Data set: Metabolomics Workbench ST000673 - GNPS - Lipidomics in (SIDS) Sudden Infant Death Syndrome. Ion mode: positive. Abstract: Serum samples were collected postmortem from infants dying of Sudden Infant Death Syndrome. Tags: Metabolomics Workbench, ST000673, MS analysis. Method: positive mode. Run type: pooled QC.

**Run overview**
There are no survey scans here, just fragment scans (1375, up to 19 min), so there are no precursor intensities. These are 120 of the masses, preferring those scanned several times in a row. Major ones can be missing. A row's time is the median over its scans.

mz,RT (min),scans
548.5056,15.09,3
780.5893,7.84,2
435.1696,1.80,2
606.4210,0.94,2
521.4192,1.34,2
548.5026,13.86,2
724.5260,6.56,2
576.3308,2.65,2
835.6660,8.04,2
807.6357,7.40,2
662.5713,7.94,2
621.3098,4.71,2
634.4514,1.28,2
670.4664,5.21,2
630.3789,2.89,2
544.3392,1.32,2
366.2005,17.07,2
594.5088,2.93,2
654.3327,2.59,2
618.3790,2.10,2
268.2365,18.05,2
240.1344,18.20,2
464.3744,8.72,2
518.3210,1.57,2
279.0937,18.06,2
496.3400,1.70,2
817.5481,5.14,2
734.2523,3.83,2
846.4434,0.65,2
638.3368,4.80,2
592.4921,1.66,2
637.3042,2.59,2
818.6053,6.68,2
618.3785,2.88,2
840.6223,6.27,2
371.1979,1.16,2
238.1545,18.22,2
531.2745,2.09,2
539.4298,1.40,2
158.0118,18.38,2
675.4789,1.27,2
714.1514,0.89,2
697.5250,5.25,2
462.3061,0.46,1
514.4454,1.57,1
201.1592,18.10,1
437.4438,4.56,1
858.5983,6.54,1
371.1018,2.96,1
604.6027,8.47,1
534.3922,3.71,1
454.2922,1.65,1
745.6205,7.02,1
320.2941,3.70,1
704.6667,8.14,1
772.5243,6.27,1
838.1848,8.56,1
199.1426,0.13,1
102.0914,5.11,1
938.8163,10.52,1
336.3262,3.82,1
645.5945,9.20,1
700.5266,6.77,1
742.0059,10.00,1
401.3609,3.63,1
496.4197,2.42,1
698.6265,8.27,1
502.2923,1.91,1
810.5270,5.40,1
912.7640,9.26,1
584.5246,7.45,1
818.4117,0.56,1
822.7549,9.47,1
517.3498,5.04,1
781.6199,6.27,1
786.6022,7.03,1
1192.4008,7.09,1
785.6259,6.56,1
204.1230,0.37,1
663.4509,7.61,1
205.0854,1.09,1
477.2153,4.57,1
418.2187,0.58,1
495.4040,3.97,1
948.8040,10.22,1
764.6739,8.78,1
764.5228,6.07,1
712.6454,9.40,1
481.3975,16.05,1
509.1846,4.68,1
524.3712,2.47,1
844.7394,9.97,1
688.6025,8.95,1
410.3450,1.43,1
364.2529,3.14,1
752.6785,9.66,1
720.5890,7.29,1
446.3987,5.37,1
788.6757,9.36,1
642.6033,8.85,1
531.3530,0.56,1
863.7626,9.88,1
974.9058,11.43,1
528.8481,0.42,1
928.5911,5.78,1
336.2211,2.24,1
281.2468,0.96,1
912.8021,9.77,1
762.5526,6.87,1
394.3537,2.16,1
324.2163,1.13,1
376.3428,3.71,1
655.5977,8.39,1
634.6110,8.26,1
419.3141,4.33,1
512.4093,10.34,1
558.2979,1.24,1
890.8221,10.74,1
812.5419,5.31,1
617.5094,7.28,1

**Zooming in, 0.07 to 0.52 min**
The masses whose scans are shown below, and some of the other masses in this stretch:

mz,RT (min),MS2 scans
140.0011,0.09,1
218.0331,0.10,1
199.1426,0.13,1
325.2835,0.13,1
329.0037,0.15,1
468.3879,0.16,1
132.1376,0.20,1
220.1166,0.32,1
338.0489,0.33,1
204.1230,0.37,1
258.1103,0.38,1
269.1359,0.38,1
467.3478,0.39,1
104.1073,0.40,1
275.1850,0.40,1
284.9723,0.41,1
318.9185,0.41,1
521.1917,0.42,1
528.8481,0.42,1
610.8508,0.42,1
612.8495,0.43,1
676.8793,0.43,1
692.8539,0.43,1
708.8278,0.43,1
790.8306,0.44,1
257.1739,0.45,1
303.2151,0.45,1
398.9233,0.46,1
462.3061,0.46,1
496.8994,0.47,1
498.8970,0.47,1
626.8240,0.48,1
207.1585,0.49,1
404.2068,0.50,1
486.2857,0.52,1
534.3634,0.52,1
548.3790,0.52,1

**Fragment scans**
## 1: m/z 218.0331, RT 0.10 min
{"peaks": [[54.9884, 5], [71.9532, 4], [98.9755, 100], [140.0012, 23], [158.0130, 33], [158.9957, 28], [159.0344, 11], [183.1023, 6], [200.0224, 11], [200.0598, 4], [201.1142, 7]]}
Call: Probably not a sample metabolite as such: calcium adduct ion, CaC6H12NO5+. (p = 0.62)

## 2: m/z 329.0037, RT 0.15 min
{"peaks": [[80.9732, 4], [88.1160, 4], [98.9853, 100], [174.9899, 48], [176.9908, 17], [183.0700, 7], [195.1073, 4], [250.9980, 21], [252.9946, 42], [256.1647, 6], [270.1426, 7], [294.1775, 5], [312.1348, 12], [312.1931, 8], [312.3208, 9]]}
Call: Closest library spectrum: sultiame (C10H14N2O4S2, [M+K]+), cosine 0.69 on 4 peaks; too weak to name it.

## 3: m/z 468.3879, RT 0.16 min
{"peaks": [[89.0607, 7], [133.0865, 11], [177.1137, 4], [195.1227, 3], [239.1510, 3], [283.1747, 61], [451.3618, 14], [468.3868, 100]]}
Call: [M+NH4]+ of C24H50O7; a weak lead is Hexaethylene glycol monododecyl ether, CCCCCCCCCCCCOCCOCCOCCOCCOCCOCCO or something close to it. (p = 0.51). Likely class: Organooxygen compounds.
Candidates for C24H50O7 [M+NH4]+, with the chance of each:
  Hexaethylene glycol monododecyl ether, CCCCCCCCCCCCOCCOCCOCCOCCOCCOCCO 0.27
  CCCCCCCCCCC(C)OCCOCCOCCOCCOCCOCCO (in silico) 0.04
  CCCCCCCC(CCCC)OCCOCCOCCOCCOCCOCCO 0.03
  none of these 0.66
Fragment ions:
  468.3868 = precursor
  451.3618 = C24H51O7+
  283.1747 = C12H27O7+
  195.1227 = C8H19O5+

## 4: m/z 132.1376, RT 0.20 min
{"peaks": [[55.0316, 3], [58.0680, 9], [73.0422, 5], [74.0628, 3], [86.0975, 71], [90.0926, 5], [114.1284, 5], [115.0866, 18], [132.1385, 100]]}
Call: Best ion formula, uncertain: C7H18NO+. The call may need more than this one scan. (p = 0.74).
Fragment ions:
  132.1385 = precursor
  114.1284 = C7H16N+
  86.0975 = C5H12N+

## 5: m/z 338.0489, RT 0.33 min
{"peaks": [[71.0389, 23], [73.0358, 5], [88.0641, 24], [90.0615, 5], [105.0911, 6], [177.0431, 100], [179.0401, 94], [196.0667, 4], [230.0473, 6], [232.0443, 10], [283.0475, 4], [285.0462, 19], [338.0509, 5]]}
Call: Fragments with one fitting formula: 105.0911 C5H13O2+. Candidate ion formulas, none certain: C12H18Cl2N3O2S+, score 0.09.

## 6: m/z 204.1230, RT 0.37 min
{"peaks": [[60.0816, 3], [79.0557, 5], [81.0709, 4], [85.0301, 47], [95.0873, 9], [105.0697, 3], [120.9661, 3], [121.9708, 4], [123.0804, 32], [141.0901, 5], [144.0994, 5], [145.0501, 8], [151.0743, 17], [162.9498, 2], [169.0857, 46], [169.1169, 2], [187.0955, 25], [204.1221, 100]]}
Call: Composition C9H18NO4+; not identified further. (p = 1.00).
Fragment ions:
  204.1221 = precursor
  187.0955 = C9H15O4+
  169.0857 = C9H13O3+
  145.0501 = C6H9O4+
  123.0804 = C8H11O+
  105.0697 = C8H9+
  81.0709 = C6H9+
  60.0816 = C3H10N+

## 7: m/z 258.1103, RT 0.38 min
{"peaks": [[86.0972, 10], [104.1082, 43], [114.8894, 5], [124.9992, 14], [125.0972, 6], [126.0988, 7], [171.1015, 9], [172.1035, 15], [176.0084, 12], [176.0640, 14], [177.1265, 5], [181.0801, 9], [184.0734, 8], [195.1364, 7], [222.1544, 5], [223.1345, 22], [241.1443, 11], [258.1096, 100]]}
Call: Composition C8H21NO6P+; not identified further.

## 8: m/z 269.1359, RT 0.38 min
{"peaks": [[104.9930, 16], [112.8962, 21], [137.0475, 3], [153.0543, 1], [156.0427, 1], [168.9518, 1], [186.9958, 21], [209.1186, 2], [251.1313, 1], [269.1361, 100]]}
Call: Composition C12H22NaO5+; not identified further. Another ion of the same compound would help confirm this.

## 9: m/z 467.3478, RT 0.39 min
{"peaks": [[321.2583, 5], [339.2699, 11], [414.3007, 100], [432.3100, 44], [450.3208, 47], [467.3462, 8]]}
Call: Level 3: C26H43NO5 | [M+NH4]+ | Glycoursodeoxycholic acid or isomer | C(NC(=O)CCC(C)C1CCC2C3C(O)CC4CC(O)CCC4(C)C3CCC12C)C(=O)O.
Fragment ions:
  467.3462 = precursor
  450.3208 = C26H44NO5+
  432.3100 = C26H42NO4+
  414.3007 = C26H40NO3+
  339.2699 = C24H35O+
  321.2583 = C24H33+

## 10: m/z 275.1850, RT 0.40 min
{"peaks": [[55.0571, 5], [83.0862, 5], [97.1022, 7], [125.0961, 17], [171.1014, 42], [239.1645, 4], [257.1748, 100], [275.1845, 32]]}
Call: Likely formula C14H26O5 ([M+H]+, ion C14H27O5+). (p = 0.99). Likely class: Hydroxy acids and derivatives.
Candidates for C14H26O5 [M+H]+, with the chance of each:
  neopentyl glycol azelate, CC(C)(CO)COC(=O)CCCCCCCC(=O)O 0.45
  9-(5-hydroxypentoxy)-9-oxononanoic acid, O=C(O)CCCCCCCC(=O)OCCCCCO 0.12
  none of these 0.43
Fragment ions:
  275.1845 = precursor
  257.1748 = C14H25O4+
  239.1645 = C14H23O3+
  171.1014 = C9H15O3+
  125.0961 = C8H13O+
  97.1022 = C7H13+
  83.0862 = C6H11+

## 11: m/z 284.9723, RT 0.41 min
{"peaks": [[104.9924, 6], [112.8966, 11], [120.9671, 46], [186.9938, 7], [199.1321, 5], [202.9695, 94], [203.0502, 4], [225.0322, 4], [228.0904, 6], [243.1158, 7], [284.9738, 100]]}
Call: Likely inorganic or metal-containing ion. (p = 0.80)

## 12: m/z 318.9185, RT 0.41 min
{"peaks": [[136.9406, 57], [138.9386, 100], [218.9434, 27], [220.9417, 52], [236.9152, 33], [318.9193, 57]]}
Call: Likely inorganic or metal-containing ion. (p = 0.80)

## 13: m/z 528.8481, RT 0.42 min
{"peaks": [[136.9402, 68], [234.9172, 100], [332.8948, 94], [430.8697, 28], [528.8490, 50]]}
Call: Likely inorganic or metal-containing ion. (p = 0.80)

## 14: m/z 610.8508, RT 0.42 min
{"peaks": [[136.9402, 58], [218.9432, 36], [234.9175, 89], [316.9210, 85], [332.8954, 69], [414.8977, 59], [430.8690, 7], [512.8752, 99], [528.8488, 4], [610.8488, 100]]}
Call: Likely inorganic or metal-containing ion. (p = 0.80)

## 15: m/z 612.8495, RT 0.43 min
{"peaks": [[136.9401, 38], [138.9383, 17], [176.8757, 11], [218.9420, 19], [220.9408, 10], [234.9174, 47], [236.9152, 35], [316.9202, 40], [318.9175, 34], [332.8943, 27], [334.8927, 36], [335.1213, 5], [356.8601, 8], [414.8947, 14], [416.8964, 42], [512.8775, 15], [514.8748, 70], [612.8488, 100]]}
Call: Likely inorganic or metal-containing ion. (p = 0.80)

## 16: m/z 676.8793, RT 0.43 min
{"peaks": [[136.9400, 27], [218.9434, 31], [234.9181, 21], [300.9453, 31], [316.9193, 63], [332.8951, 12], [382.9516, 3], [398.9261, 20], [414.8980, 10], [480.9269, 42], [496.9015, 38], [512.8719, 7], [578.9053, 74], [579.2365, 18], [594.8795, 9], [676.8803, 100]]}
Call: Likely inorganic or metal-containing ion. (p = 0.80)

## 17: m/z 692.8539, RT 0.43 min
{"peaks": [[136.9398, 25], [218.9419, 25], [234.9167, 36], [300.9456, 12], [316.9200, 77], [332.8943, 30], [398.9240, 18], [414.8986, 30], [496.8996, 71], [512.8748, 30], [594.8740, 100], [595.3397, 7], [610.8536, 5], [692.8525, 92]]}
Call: Likely inorganic or metal-containing ion. (p = 0.80)

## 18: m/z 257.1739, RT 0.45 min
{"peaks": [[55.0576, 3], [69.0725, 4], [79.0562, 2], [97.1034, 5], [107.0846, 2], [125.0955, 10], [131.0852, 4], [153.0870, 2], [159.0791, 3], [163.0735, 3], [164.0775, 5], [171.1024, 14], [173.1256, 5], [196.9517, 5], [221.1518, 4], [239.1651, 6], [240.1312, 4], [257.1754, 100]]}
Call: Elutes with scan 10, and together they fit one molecule, C14H26O5, as [M+H]+ there and [M+H-H2O]+ here. So this ion is probably C14H25O4+.

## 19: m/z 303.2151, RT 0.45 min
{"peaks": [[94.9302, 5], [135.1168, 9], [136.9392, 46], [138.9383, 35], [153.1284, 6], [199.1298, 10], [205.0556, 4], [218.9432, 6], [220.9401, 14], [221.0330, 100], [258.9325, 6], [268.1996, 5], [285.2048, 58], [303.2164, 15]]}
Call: Best ion formula, uncertain: C16H31O5+. This scan alone may not settle the call.

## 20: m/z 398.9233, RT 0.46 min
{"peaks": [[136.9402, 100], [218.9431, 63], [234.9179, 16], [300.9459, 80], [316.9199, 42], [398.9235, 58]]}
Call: Likely inorganic or metal-containing ion. (p = 0.80)

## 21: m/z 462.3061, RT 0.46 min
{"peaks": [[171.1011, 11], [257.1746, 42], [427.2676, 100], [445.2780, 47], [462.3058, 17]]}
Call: Likely formula C23H40O8 ([M+NH4]+, ion C23H44NO8+). (p = 0.99).
Candidates for C23H40O8 [M+NH4]+, with the chance of each:
  CC(C)(COC(=O)CCCCCCCC(=O)O)COC(=O)CCCCCCCC(=O)O (in silico) 0.07
  O=C(O)CCCCCCCC(=O)OCCCCCOC(=O)CCCCCCCC(=O)O (in silico) 0.07
  none of these 0.86
Fragment ions:
  462.3058 = precursor
  445.2780 = C23H41O8+
  427.2676 = C23H39O7+
  257.1746 = C14H25O4+
  171.1011 = C9H15O3+

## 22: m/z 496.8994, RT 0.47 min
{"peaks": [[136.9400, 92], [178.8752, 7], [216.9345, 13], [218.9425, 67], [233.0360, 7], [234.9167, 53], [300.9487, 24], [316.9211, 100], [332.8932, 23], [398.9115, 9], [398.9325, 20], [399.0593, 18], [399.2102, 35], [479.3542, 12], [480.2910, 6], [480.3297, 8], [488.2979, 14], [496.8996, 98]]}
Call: Likely inorganic or metal-containing ion. (p = 0.80)

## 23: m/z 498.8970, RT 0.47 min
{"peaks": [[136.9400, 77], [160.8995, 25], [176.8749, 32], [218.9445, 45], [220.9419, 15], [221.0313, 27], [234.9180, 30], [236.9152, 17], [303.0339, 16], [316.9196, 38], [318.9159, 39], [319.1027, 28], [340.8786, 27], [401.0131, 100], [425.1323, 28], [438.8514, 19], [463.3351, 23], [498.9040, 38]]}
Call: Likely salt cluster ion. (p = 0.80)

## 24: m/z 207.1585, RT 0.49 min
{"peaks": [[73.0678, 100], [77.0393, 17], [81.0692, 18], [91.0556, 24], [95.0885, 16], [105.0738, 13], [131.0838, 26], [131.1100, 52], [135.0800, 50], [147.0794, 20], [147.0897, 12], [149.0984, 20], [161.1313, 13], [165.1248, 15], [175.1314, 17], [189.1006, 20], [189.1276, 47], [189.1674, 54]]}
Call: Composition C10H23O4+; not identified further. This scan alone may not settle the call.

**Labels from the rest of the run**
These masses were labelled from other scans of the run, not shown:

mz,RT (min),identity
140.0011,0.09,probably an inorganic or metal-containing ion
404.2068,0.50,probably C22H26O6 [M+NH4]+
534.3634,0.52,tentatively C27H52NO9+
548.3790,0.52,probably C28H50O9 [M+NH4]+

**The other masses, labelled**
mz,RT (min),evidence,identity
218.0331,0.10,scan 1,probably a calcium adduct ion
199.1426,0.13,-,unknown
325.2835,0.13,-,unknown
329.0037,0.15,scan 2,unknown
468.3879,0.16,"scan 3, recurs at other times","tentatively Hexaethylene glycol monododecyl ether or an isomer, C24H50O7 [M+NH4]+, usually a lab contaminant (perhaps background, or a peak's tail)"
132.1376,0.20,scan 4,tentatively C7H18NO+
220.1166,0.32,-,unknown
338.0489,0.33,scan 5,unknown
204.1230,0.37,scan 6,C9H18NO4+
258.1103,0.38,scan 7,probably C8H21NO6P+
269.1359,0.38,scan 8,probably C12H22NaO5+
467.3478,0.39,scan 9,"tentatively Glycoursodeoxycholic acid or an isomer, C26H43NO5 [M+NH4]+"
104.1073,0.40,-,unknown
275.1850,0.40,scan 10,probably C14H26O5 [M+H]+
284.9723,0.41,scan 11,probably an inorganic or metal-containing ion
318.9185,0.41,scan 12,probably an inorganic or metal-containing ion
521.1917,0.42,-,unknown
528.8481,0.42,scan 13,probably an inorganic or metal-containing ion
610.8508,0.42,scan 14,probably an inorganic or metal-containing ion
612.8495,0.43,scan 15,probably an inorganic or metal-containing ion
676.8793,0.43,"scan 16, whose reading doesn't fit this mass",unknown
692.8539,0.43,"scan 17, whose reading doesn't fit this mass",unknown
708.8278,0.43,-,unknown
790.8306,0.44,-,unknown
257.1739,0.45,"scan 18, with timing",probably [M+H-H2O]+ of the molecule that gives 275.1850 (C14H26O5)
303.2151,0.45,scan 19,tentatively C16H31O5+
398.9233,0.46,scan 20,probably an inorganic or metal-containing ion
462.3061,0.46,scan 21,probably C23H40O8 [M+NH4]+
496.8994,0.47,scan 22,probably an inorganic or metal-containing ion
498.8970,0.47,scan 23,probably a salt cluster ion
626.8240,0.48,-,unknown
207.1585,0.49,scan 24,probably C10H23O4+
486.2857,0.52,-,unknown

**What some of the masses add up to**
- At 0.40 min, 2 masses probably come from one molecule, C14H26O5: 275.1850 [M+H]+ and 257.1739 [M+H-H2O]+.